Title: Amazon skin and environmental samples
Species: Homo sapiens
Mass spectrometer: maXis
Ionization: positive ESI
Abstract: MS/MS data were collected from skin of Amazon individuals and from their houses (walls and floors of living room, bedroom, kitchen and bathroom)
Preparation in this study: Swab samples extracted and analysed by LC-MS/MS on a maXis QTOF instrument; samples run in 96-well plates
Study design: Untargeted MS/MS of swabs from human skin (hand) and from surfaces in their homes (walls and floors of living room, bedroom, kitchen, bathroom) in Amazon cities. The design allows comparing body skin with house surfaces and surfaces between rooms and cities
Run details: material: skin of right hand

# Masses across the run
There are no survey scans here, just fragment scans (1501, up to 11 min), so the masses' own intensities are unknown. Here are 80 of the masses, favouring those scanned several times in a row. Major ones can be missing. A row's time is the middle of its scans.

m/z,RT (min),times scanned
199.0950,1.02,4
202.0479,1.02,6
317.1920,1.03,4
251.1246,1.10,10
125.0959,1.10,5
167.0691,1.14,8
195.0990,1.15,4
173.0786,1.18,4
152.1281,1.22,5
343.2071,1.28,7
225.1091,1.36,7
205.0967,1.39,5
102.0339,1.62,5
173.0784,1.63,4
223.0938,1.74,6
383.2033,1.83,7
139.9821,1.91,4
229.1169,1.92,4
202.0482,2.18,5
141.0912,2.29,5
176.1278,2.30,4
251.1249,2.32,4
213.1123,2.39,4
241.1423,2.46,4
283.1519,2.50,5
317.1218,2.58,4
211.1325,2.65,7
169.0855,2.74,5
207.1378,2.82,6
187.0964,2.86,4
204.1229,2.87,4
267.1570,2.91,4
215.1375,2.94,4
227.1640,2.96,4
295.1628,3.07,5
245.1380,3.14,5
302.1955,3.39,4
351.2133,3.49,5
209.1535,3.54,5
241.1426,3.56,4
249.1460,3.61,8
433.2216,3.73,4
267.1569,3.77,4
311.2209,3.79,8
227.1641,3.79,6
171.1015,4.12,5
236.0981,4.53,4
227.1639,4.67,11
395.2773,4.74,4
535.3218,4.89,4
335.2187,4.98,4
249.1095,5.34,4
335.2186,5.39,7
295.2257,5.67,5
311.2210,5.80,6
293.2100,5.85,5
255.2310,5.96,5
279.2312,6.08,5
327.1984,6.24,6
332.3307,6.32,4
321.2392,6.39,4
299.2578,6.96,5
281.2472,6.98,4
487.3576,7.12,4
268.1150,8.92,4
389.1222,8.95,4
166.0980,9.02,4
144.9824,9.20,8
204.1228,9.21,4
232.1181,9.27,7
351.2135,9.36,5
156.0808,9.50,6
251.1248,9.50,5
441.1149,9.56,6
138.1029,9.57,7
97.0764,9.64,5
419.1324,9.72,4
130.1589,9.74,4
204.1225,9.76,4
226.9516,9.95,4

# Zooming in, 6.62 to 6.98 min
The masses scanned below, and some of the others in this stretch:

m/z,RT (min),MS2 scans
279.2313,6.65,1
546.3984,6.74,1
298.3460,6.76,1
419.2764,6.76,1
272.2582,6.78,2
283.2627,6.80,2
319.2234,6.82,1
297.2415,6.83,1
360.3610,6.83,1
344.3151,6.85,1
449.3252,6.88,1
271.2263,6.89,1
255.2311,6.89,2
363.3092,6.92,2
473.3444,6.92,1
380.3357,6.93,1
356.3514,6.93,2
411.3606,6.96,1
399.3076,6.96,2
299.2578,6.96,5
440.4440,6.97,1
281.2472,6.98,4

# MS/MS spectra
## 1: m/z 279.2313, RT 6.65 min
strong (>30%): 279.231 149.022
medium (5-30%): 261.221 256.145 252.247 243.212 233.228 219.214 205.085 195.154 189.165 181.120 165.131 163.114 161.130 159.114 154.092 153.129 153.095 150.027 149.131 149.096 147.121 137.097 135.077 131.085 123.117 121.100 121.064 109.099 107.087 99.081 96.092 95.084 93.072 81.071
Best ion formula, uncertain: C18H31O2+. A better scan would help confirm this.

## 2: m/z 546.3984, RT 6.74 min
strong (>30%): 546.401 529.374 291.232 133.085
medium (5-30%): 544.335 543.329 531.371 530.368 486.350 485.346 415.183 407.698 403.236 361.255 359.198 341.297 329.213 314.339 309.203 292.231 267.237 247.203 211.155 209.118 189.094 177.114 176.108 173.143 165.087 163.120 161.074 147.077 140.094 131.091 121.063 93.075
The ion is C29H56NO8+. A better scan would help confirm this.

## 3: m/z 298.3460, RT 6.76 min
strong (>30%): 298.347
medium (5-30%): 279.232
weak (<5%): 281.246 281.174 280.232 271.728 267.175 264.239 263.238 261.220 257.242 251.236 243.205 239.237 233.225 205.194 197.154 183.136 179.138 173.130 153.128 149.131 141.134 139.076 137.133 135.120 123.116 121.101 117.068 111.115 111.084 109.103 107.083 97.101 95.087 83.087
Low-mass fragments fit 97.101 C7H13+. No confident formula. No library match.

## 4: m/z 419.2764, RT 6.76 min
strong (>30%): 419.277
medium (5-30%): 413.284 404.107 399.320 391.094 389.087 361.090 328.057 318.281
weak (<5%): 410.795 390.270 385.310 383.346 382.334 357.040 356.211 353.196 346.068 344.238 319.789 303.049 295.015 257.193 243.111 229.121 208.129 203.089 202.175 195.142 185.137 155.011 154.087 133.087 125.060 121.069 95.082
Best ion formula, uncertain: C23H40NaO5+. Another ion of the same compound would help confirm this.

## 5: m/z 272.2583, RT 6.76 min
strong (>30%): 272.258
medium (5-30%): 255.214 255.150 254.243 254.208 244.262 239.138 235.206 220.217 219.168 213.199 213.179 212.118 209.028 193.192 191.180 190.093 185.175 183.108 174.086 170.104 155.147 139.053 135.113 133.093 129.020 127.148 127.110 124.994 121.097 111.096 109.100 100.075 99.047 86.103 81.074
The ion is C16H34NO2+.

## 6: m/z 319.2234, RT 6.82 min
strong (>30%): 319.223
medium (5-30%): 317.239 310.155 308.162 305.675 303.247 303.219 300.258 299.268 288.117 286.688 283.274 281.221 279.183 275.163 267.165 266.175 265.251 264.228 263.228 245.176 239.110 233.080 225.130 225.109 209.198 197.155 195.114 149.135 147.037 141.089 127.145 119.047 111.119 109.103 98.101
Best ion formula, uncertain: C18H32NaO3+. Another ion of the same compound would help confirm this. Much of the strong signal is not assigned to this ion.

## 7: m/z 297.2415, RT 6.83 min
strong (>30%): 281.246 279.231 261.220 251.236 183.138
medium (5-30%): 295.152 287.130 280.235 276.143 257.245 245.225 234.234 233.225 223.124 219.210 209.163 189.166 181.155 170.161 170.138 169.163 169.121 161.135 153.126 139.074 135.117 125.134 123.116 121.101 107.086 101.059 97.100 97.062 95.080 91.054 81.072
Best ion formula, uncertain: C18H33O3+.
Assigned peaks:
- 91.054: C7H7+
- 101.059: C5H9O2+
- 107.086: C8H11+
- 121.101: C9H13+
- 123.116: C9H15+
- 135.117: C10H15+
- 139.074: C8H11O2+
- 183.138: C11H19O2+
- 219.210: C16H27+ (loss of C2H6O3)
- 251.236: C17H31O+ (loss of CH2O2)
- 261.220: C18H29O+ (loss of 2 H2O)
- 279.231: C18H31O2+ (loss of H2O)

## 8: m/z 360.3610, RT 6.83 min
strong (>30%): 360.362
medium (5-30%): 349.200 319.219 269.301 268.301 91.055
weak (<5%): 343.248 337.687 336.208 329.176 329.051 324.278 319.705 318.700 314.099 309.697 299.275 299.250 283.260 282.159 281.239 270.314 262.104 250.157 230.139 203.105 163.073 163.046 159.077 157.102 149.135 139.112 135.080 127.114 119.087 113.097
[M]+ of C25H46N; a weak lead is Cetalkonium, CCCCCCCCCCCCCCCC[N+](C)(C)Cc1ccccc1 or something close to it.

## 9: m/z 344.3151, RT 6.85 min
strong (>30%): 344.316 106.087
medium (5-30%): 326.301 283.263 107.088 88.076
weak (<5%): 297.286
Best ion formula, uncertain: C20H42NO3+. A better scan would help confirm this.
Assigned peaks:
- 88.076: C4H10NO+
- 106.087: C4H12NO2+
- 283.263: C18H35O2+ (loss of C2H7NO)
- 344.316: C20H42NO3+ (precursor)

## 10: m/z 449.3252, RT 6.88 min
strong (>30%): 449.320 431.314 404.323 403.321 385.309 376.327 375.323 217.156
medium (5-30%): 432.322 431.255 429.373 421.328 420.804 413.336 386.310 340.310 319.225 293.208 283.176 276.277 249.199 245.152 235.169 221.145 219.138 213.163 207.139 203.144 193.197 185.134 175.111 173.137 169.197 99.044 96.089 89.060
Best ion formula, uncertain: C27H45O5+.
Assigned peaks:
- 99.044: C5H7O2+
- 175.111: C12H15O+
- 203.144: C14H19O+
- 207.139: C13H19O2+
- 213.163: C16H21+
- 219.138: C14H19O2+
- 235.169: C15H23O2+
- 245.152: C16H21O2+
- 319.225: C20H31O3+
- 375.323: C25H43O2+ (loss of C2H2O3)
- 385.309: C26H41O2+ (loss of CH2O2 + H2O)
- 403.321: C26H43O3+ (loss of CH2O2)
- 431.314: C27H43O4+ (loss of H2O)
- 432.322: C27H44O4+•

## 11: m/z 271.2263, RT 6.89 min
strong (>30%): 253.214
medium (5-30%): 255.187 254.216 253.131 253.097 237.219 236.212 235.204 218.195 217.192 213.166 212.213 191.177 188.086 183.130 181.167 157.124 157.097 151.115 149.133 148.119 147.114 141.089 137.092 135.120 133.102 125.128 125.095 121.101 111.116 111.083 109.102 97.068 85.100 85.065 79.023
Best ion formula, uncertain: C16H31O3+.

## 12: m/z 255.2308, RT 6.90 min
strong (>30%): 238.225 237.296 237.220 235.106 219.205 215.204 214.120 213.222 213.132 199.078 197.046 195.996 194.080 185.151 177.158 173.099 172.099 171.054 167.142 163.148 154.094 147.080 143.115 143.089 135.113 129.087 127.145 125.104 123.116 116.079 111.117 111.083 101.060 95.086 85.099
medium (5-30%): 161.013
Best ion formula, uncertain: C16H31O2+. Much of the strong signal is not assigned to this ion.

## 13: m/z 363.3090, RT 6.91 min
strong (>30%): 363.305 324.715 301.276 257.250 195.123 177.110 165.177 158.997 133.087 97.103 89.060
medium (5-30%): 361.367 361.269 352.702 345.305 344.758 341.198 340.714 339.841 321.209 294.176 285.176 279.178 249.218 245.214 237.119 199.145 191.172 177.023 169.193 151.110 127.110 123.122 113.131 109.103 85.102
Low-mass fragments fit 133.087 C6H13O3+, 89.060 C4H9O2+, 85.102 C6H13+. Commonly read as 133.087 (polyethylene glycol unit), 89.060 (polyethylene glycol unit), though other structures fit. No confident formula. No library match.

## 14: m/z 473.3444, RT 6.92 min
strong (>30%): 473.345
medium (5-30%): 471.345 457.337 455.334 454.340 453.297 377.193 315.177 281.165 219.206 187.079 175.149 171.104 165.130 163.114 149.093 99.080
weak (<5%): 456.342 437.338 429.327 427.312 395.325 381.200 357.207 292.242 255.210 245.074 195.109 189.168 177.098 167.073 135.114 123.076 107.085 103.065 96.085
Best ion formula, uncertain: C24H50NaO7+. Another ion of the same compound would help confirm this.

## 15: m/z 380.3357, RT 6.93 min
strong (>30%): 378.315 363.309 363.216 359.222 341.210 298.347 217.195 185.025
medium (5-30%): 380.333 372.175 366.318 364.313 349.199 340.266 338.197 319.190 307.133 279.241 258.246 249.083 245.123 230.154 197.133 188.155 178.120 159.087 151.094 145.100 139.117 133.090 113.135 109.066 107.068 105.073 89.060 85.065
Best ion formula, uncertain: C20H46NO5+. A better scan would help confirm this. Much of the strong signal is not assigned to this ion.

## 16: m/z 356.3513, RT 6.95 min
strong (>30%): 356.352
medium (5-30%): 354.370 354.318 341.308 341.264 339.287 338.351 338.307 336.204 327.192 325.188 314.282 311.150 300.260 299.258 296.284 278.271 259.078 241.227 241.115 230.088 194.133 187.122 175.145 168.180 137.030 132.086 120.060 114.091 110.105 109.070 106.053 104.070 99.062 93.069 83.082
Low-mass fragments fit 104.070 C4H10NO2+, 93.069 C7H9+. No confident formula. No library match.

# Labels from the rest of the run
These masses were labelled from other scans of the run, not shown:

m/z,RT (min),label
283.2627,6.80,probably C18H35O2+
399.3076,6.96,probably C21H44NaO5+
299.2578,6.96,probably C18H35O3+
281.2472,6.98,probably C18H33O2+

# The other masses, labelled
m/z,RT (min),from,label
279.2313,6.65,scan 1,tentatively C18H31O2+
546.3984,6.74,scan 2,probably C29H56NO8+
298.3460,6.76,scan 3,unknown
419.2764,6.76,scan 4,tentatively C23H40NaO5+
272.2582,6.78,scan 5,probably C16H34NO2+
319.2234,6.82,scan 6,tentatively C18H32NaO3+ (the spectrum may be mixed)
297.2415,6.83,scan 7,tentatively C18H33O3+
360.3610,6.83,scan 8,"tentatively Cetalkonium or an isomer, C25H46N [M]+, usually a lab contaminant"
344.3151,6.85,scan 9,tentatively C20H42NO3+
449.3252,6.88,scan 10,tentatively C27H45O5+
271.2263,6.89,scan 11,tentatively C16H31O3+
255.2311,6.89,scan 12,tentatively C16H31O2+ (the spectrum may be mixed)
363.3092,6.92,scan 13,unknown
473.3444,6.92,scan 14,tentatively C24H50NaO7+
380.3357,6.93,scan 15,tentatively C20H46NO5+ (the spectrum may be mixed)
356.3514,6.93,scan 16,unknown
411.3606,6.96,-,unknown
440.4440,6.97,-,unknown